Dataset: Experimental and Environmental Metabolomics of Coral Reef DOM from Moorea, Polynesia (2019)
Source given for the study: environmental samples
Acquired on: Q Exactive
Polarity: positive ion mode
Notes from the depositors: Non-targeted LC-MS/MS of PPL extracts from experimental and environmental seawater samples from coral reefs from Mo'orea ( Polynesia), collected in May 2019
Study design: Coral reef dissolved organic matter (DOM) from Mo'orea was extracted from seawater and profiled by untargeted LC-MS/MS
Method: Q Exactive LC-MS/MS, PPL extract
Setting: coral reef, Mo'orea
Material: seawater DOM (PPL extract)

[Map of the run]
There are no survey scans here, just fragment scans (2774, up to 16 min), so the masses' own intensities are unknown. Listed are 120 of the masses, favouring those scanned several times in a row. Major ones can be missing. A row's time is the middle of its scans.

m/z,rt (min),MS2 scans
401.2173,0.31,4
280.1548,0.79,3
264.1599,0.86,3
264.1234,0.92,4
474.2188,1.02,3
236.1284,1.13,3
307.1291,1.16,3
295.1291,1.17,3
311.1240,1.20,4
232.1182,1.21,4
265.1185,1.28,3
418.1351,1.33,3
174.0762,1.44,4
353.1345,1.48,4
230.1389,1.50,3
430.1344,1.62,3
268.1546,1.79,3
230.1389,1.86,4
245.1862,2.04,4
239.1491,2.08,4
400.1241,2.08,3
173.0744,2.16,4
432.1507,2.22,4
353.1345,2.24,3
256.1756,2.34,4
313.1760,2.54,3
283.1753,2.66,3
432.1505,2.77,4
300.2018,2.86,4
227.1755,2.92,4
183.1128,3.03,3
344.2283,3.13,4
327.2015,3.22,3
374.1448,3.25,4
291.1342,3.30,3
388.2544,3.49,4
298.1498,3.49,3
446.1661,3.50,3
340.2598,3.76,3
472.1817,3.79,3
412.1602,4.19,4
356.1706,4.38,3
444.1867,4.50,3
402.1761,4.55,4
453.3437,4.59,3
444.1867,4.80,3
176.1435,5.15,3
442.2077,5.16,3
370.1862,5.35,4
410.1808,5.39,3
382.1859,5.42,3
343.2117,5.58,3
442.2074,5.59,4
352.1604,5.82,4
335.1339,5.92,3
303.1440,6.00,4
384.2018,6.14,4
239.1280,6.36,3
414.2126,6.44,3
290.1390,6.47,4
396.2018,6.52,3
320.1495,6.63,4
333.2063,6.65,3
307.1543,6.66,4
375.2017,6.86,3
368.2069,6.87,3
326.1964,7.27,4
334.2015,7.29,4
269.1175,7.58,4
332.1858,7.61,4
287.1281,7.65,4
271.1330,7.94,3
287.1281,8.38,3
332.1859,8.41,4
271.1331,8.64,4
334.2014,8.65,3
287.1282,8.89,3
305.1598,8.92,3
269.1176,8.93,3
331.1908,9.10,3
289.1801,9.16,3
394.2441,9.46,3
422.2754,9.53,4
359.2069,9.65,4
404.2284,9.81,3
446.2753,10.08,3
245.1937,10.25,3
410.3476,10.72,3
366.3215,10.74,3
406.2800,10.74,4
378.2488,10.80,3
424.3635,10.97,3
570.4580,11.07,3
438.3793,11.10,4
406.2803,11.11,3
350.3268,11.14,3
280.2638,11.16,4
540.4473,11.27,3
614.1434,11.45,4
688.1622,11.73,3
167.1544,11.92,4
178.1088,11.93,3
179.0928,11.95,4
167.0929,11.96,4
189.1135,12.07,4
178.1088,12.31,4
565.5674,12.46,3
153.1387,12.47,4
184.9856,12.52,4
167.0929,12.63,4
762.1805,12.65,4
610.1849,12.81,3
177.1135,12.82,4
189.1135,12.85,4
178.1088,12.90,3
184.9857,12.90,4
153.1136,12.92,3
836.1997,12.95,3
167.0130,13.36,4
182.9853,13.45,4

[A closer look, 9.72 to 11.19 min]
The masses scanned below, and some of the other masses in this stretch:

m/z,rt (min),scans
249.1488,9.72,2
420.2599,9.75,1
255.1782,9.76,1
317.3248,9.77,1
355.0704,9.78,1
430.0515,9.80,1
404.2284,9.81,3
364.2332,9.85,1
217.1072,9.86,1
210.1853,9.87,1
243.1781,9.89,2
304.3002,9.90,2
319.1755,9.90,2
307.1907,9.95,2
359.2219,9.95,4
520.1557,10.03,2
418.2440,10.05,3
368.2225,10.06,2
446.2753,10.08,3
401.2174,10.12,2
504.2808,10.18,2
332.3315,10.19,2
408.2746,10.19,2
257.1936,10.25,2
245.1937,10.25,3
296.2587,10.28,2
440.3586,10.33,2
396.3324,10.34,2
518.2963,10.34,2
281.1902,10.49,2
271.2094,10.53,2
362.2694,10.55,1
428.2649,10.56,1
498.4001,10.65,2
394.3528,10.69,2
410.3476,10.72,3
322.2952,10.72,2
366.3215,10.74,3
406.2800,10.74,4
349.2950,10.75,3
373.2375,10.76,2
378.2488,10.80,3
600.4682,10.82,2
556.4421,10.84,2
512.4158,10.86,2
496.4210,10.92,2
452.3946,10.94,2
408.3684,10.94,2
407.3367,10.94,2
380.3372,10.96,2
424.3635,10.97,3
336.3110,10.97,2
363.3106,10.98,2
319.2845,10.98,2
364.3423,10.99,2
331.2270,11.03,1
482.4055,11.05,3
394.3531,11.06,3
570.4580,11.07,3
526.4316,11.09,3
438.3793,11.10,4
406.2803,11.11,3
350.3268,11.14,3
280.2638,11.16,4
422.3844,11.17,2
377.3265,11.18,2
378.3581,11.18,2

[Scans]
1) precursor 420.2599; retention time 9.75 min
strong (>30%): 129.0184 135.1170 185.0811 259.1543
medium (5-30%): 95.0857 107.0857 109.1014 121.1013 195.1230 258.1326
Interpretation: Tentative composition C20H38NO8+. (p = 0.72).
Annotated peaks:
  95.0857 C7H11+
  107.0857 C8H11+
  109.1014 C8H13+
  121.1013 C9H13+
  129.0184 C5H5O4+
  135.1170 C10H15+
  185.0811 C9H13O4+
  195.1230 C8H19O5+
  259.1543 C13H23O5+

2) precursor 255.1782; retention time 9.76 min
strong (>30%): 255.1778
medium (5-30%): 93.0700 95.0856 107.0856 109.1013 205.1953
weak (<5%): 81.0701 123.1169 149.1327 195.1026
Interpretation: Tentative composition C15H27OS+. A better scan would help confirm this. (p = 0.74).
Annotated peaks:
  81.0701 C6H9+
  93.0700 C7H9+
  95.0856 C7H11+
  107.0856 C8H11+
  109.1013 C8H13+
  123.1169 C9H15+
  149.1327 C11H17+
  205.1953 C15H25+
  255.1778 C15H27OS+ precursor

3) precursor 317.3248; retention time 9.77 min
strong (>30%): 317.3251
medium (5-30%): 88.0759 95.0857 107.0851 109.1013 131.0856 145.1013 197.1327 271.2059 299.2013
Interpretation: Composition C19H42NO2+; not identified further. The selected precursor is its M+1 isotope peak.

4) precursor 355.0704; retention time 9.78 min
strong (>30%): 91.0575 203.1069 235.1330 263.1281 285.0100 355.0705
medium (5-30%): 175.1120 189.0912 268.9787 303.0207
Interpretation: No confident formula. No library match.

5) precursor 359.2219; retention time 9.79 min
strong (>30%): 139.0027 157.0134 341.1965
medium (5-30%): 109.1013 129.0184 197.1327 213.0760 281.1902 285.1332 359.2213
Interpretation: Composition C22H31O4+; not identified further. Some main peaks are unassigned, so the spectrum may be mixed.

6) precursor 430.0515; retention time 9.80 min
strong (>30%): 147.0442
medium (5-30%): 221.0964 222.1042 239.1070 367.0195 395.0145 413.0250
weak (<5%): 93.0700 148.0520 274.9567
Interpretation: Losses from the precursor: NH3 to 413.0250. Candidate ion formulas, none certain: C14H18NNaO11P+ 0.45; C21H17ClNO5S+ 0.14. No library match.

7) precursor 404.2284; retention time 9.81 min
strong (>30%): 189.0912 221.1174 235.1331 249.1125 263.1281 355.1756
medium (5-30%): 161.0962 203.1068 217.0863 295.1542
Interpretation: Ion C19H34NO8+, likely [M+NH4]+ of C19H30O8; structure open. (p = 0.92).
Annotated peaks:
  161.0962 C11H13O+
  189.0912 C12H13O2+
  203.1068 C13H15O2+
  217.0863 C13H13O3+
  221.1174 C13H17O3+
  295.1542 C16H23O5+
  355.1756 C18H27O7+

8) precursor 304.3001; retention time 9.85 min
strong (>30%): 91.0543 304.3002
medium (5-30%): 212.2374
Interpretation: [M]+ of C21H38N: Benzododecinium, CCCCCCCCCCCC[N+](C)(C)Cc1ccccc1, or an isomer much like it. (p = 0.97).
Annotated peaks:
  91.0543 C7H7+
  212.2374 C14H30N+
  304.3002 C21H38N+ precursor

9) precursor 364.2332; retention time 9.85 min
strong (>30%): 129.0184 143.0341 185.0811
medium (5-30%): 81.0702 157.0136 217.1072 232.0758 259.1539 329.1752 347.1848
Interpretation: Tentatively CCCCOC(=O)CC(O)(CC(=O)OCCC)C(=O)OCCCC or a related isomer (C17H30O7, [M+NH4]+). (p = 0.51).
Chance of each structure for C17H30O7 [M+NH4]+:
  CCCCOC(=O)CC(O)(CC(=O)OCCC)C(=O)OCCCC (0.41)
  CCCCOC(=O)CC(O)(CC(=O)OCCCC)C(=O)OCCC (in silico) (0.04)
  CCCCOC(=O)CC(CC(=O)OC)(OCCCC)C(=O)OCC (0.04)
  something else (0.51)
Annotated peaks:
  81.0702 C6H9+
  129.0184 C5H5O4+
  143.0341 C6H7O4+
  157.0136 C6H5O5+
  185.0811 C9H13O4+
  217.1072 C10H17O5+
  259.1539 C13H23O5+

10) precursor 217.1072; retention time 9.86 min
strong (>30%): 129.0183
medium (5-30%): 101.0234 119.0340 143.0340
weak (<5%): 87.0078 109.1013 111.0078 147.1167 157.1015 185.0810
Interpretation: Tentative composition C10H17O5+. (p = 0.84).
Annotated peaks:
  101.0234 C4H5O3+
  111.0078 C5H3O3+
  119.0340 C4H7O4+
  129.0183 C5H5O4+
  143.0340 C6H7O4+
  185.0810 C9H13O4+

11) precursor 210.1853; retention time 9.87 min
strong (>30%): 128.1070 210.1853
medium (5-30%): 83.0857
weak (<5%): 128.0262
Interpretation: Ion C13H24NO+, likely [M+H]+ of C13H23NO; structure open. (p = 0.89).
Annotated peaks:
  83.0857 C6H11+
  128.1070 C7H14NO+
  210.1853 C13H24NO+ precursor

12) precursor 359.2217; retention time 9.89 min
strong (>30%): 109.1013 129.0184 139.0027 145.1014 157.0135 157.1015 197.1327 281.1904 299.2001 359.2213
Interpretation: Composition C22H31O4+; not identified further. (p = 1.00).
Annotated peaks:
  109.1013 C8H13+
  129.0184 C5H5O4+
  145.1014 C11H13+
  157.1015 C12H13+
  197.1327 C15H17+
  281.1904 C20H25O+
  299.2001 C20H27O2+
  359.2213 C22H31O4+ precursor

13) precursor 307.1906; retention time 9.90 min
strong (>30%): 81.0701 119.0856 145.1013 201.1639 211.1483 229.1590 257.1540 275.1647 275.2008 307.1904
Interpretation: Composition C18H27O4+; not identified further. (p = 0.98).
Annotated peaks:
  81.0701 C6H9+
  119.0856 C9H11+
  145.1013 C11H13+
  201.1639 C15H21+
  211.1483 C16H19+
  229.1590 C16H21O+
  257.1540 C17H21O2+
  275.1647 C17H23O3+
  307.1904 C18H27O4+ precursor

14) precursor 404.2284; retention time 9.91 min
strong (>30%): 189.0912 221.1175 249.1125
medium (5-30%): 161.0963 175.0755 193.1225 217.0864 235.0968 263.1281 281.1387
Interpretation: Ion C19H34NO8+, likely [M+NH4]+ of C19H30O8; structure open. (p = 0.97).
Annotated peaks:
  161.0963 C11H13O+
  175.0755 C11H11O2+
  189.0912 C12H13O2+
  193.1225 C12H17O2+
  217.0864 C13H13O3+
  221.1175 C13H17O3+

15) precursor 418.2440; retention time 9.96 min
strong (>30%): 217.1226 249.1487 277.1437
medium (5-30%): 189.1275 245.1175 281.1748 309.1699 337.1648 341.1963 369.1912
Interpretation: Ion C20H36NO8+, likely [M+NH4]+ of C20H32O8; structure open. (p = 0.96).
Annotated peaks:
  189.1275 C13H17O+
  217.1226 C14H17O2+
  281.1748 C16H25O4+
  309.1699 C17H25O5+
  337.1648 C18H25O6+
  341.1963 C18H29O6+
  369.1912 C19H29O7+

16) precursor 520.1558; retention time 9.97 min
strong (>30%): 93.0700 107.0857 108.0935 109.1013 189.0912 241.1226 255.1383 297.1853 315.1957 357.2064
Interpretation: Low-mass fragments fit 109.1013 C8H13+, 107.0857 C8H11+, 93.0700 C7H9+. Candidate ion formulas, none certain: C19H32NNaO12P+ 0.11. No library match.

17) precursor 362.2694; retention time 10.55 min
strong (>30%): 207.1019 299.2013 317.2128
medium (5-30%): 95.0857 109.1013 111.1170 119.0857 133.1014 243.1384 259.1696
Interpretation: Ion C22H36NO3+, likely [M+NH4]+ of C22H32O3; structure open. (p = 0.86).
Annotated peaks:
  95.0857 C7H11+
  109.1013 C8H13+
  111.1170 C8H15+
  119.0857 C9H11+
  133.1014 C10H13+
  207.1019 C12H15O3+
  259.1696 C17H23O2+
  299.2013 C20H27O2+

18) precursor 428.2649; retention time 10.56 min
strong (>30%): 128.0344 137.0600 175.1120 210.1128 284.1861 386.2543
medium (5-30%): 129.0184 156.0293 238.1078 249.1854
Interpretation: Tentative composition C22H38NO7+. (p = 0.84).
Annotated peaks:
  128.0344 C5H6NO3+
  129.0184 C5H5O4+
  137.0600 C8H9O2+
  156.0293 C6H6NO4+
  175.1120 C12H15O+
  210.1128 C11H16NO3+
  238.1078 C12H16NO4+
  249.1854 C16H25O2+
  284.1861 C15H26NO4+
  386.2543 C20H36NO6+

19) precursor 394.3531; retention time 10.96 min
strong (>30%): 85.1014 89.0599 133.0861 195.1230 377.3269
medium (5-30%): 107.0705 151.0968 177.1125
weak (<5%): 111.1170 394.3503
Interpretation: Ion C21H48NO5+, likely [M+NH4]+ of C21H44O5; structure open. (p = 0.99). Class: Organooxygen compounds.
Chance of each structure for C21H44O5 [M+NH4]+:
  2-[2-[2-(2-tridecoxyethoxy)ethoxy]ethoxy]ethanol, CCCCCCCCCCCCCOCCOCCOCCOCCO (0.39)
  2-[2-[2-[2-(11-methyldodecoxy)ethoxy]ethoxy]ethoxy]ethanol, CC(C)CCCCCCCCCCOCCOCCOCCOCCO (0.11)
  CCCCCCCCCC(C)CCOCCOCCOCCOCCO (in silico) (0.03)
  something else (0.47)
Annotated peaks:
  85.1014 C6H13+
  107.0705 C4H11O3+
  151.0968 C6H15O4+
  195.1230 C8H19O5+
  377.3269 C21H45O5+
  394.3503 C21H48NO5+ precursor

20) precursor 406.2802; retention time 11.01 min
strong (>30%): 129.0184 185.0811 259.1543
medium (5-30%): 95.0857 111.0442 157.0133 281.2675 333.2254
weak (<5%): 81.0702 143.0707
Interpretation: Ion C20H40NO7+, likely [M+NH4]+ of C20H36O7; structure open. (p = 0.96).
Chance of each structure for C20H36O7 [M+NH4]+:
  CCCCCCOC(=O)C(O)(CC(=O)OCCCC)CC(=O)OCCCC (0.28)
  CCCCCCOC(=O)CC(O)(CC(=O)OCCCC)C(=O)OCCCC (in silico) (0.15)
  tributyl 2-ethoxypropane-1,2,3-tricarboxylate, CCCCOC(=O)CC(CC(=O)OCCCC)(OCC)C(=O)OCCCC (0.04)
  something else (0.53)
Annotated peaks:
  81.0702 C6H9+
  95.0857 C7H11+
  111.0442 C6H7O2+
  129.0184 C5H5O4+
  143.0707 C7H11O3+
  157.0133 C6H5O5+
  185.0811 C9H13O4+
  259.1543 C13H23O5+

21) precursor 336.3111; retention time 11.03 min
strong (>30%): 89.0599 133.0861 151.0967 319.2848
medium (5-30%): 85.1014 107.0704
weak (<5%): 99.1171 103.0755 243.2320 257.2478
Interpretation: [M+NH4]+ of C18H38O4; probably Triethylene Glycol Monododecyl Ether, CCCCCCCCCCCCOCCOCCOCCO or a near isomer. (p = 0.72).
Annotated peaks:
  85.1014 C6H13+
  107.0704 C4H11O3+
  151.0967 C6H15O4+
  319.2848 C18H39O4+

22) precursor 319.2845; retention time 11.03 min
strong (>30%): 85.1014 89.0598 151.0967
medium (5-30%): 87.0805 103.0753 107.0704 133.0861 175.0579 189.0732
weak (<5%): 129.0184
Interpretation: Comes out with scan 21, and the two masses fit one molecule, C18H38O4, as [M+NH4]+ there and [M+H]+ here. Formula C18H38O4, ion [M+H]+. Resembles Triethylene Glycol Monododecyl Ether (C(COCCO)OCCOCCCCCCCCCCCC) but not peak for peak; possibly an isomer. Chain isomers are possible.
Annotated peaks:
  85.1014 C6H13+
  107.0704 C4H11O3+
  151.0967 C6H15O4+

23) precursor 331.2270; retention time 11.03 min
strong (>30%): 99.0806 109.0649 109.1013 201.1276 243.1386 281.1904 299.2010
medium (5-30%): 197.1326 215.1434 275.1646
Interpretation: Composition C21H31O3+; not identified further. (p = 1.00).
Annotated peaks:
  99.0806 C6H11O+
  109.0649 C7H9O+
  109.1013 C8H13+
  197.1326 C15H17+
  201.1276 C14H17O+
  215.1434 C15H19O+
  243.1386 C16H19O2+
  275.1646 C17H23O3+
  281.1904 C20H25O+
  299.2010 C20H27O2+

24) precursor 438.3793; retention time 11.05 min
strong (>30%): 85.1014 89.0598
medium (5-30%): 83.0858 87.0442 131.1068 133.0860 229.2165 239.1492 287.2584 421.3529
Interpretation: Ion C23H52NO6+, likely [M+NH4]+ of C23H48O6; structure open. (p = 0.99).
Annotated peaks:
  83.0858 C6H11+
  85.1014 C6H13+
  87.0442 C4H7O2+
  131.1068 C7H15O2+
  229.2165 C14H29O2+
  239.1492 C10H23O6+
  421.3529 C23H49O6+

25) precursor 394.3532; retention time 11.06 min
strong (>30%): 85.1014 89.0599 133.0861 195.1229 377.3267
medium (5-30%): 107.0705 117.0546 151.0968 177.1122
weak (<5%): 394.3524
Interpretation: Ion C21H48NO5+, likely [M+NH4]+ of C21H44O5; structure open. (p = 0.94).
Chance of each structure for C21H44O5 [M+NH4]+:
  2-[2-[2-(2-tridecoxyethoxy)ethoxy]ethoxy]ethanol, CCCCCCCCCCCCCOCCOCCOCCOCCO (0.13)
  2-[2-[2-(2-tridecan-7-yloxyethoxy)ethoxy]ethoxy]ethanol, CCCCCCC(CCCCCC)OCCOCCOCCOCCO (0.06)
  CCCCCCCCCCCC(C)OCCOCCOCCOCCO (in silico) (0.04)
  something else (0.77)
Annotated peaks:
  85.1014 C6H13+
  107.0705 C4H11O3+
  117.0546 C5H9O3+
  151.0968 C6H15O4+
  195.1229 C8H19O5+
  377.3267 C21H45O5+
  394.3524 C21H48NO5+ precursor

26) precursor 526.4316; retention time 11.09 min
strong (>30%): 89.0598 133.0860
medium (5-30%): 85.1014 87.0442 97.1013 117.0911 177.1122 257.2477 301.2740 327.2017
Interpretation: Ion C27H60NO8+, likely [M+NH4]+ of C27H56O8; structure open. (p = 0.95).
Chance of each structure for C27H56O8 [M+NH4]+:
  CCCCCCCCCCCCCOCCOCCOCCOCCOCCOCCOCCO (0.19)
  CCCCCCCCCCCC(C)OCCOCCOCCOCCOCCOCCOCCO (in silico) (0.10)
  something else (0.71)
Annotated peaks:
  85.1014 C6H13+
  87.0442 C4H7O2+
  97.1013 C7H13+
  117.0911 C6H13O2+
  257.2477 C16H33O2+
  327.2017 C14H31O8+

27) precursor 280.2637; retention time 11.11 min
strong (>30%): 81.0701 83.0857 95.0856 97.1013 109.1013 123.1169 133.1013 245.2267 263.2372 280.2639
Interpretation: Composition C18H34NO+; not identified further. (p = 0.99).
Annotated peaks:
  81.0701 C6H9+
  83.0857 C6H11+
  95.0856 C7H11+
  97.1013 C7H13+
  109.1013 C8H13+
  123.1169 C9H15+
  133.1013 C10H13+
  245.2267 C18H29+
  263.2372 C18H31O+
  280.2639 C18H34NO+ precursor

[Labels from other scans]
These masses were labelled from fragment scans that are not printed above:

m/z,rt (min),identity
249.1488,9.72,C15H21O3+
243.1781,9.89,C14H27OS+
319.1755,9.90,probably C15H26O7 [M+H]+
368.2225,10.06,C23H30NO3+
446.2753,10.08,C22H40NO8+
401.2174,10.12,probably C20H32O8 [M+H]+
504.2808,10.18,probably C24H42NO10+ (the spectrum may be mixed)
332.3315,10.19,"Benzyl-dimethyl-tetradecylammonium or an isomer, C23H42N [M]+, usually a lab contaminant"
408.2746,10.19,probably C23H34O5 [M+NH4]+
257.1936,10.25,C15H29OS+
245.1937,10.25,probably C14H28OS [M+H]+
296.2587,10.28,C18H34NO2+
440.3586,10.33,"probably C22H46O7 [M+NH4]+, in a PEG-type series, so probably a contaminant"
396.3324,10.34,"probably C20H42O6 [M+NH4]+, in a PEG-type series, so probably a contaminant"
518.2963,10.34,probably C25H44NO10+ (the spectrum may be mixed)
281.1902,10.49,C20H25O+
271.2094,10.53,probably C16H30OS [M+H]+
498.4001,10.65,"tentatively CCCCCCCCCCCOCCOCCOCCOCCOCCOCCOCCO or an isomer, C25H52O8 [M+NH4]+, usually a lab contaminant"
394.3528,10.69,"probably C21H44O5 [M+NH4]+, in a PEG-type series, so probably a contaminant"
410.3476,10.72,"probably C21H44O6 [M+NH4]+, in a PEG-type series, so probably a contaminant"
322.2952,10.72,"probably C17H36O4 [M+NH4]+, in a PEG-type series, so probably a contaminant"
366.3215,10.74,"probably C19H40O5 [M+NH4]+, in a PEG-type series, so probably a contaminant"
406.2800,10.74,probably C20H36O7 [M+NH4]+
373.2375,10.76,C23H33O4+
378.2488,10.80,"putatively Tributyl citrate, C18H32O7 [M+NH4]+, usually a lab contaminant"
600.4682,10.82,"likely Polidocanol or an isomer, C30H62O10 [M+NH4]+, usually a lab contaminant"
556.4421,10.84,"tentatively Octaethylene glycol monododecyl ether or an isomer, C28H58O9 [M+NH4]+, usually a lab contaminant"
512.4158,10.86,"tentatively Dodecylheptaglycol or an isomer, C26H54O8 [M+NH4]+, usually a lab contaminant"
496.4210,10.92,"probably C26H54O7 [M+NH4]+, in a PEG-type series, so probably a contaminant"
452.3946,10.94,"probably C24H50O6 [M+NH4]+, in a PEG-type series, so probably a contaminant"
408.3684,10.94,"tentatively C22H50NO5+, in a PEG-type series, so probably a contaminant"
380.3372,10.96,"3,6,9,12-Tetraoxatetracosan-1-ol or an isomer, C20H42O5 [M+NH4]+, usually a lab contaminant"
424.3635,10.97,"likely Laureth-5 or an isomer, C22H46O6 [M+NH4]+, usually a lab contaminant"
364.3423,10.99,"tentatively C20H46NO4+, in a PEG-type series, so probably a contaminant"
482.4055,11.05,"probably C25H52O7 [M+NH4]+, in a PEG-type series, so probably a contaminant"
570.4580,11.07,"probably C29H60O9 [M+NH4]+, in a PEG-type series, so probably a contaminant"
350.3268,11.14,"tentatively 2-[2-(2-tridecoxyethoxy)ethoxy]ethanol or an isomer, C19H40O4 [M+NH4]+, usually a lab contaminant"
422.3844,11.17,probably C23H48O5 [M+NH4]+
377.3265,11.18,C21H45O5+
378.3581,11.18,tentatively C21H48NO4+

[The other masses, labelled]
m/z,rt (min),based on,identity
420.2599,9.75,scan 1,tentatively C20H38NO8+
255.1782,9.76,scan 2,tentatively C15H27OS+
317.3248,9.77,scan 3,perhaps an isotope peak of C19H42NO2+
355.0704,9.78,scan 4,unlabelled
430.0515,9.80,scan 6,unlabelled
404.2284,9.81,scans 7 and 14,probably C19H30O8 [M+NH4]+
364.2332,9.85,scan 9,"tentatively CCCCOC(=O)CC(O)(CC(=O)OCCC)C(=O)OCCCC or an isomer, C17H30O7 [M+NH4]+, usually a lab contaminant"
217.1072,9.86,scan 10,tentatively C10H17O5+
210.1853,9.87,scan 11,probably C13H23NO [M+H]+
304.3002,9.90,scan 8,"Benzododecinium or an isomer, C21H38N [M]+, usually a lab contaminant"
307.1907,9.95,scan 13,C18H27O4+
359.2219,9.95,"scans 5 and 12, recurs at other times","probably C22H31O4+ (the spectrum may be mixed) (perhaps background, or a peak's tail)"
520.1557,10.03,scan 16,unlabelled
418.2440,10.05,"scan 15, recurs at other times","probably C20H32O8 [M+NH4]+ (perhaps background, or a peak's tail)"
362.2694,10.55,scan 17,probably C22H32O3 [M+NH4]+
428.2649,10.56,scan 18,tentatively C22H38NO7+
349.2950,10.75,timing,"probably [M+H]+ of the molecule that gives 366.3215 (C19H40O5), in a PEG-type series, so probably a contaminant"
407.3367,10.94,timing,"probably [M+H]+ of the molecule that gives 424.3635 (likely Laureth-5 or an isomer), usually a lab contaminant"
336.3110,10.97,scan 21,"likely Triethylene Glycol Monododecyl Ether or an isomer, C18H38O4 [M+NH4]+, usually a lab contaminant"
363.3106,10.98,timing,"probably [M+H]+ of the molecule that gives 380.3372 (3,6,9,12-Tetraoxatetracosan-1-ol or an isomer), usually a lab contaminant"
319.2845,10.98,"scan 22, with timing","probably [M+H]+ of the molecule that gives 336.3110 (likely Triethylene Glycol Monododecyl Ether or an isomer), usually a lab contaminant"
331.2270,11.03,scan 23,C21H31O3+
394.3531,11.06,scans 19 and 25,"probably C21H44O5 [M+NH4]+, in a PEG-type series, so probably a contaminant"
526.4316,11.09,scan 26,"probably C27H56O8 [M+NH4]+, in a PEG-type series, so probably a contaminant"
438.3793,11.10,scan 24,"probably C23H48O6 [M+NH4]+, in a PEG-type series, so probably a contaminant"
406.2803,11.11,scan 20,probably C20H36O7 [M+NH4]+
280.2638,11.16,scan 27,C18H34NO+

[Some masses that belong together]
- At 10.74 min, 2 masses probably come from one molecule, C19H40O5, in a PEG-type series, so probably a contaminant: 366.3215 [M+NH4]+ and 349.2950 [M+H]+.
- At 10.96 min, 2 masses probably come from one molecule, 3,6,9,12-Tetraoxatetracosan-1-ol or an isomer (C20H42O5), usually a lab contaminant: 380.3372 [M+NH4]+ and 363.3106 [M+H]+.
- At 10.97 min, 2 masses probably come from one molecule, likely Laureth-5 or an isomer (C22H46O6), usually a lab contaminant: 424.3635 [M+NH4]+ and 407.3367 [M+H]+.
- At 10.97 min, 2 masses probably come from one molecule, likely Triethylene Glycol Monododecyl Ether or an isomer (C18H38O4), usually a lab contaminant: 336.3110 [M+NH4]+ and 319.2845 [M+H]+.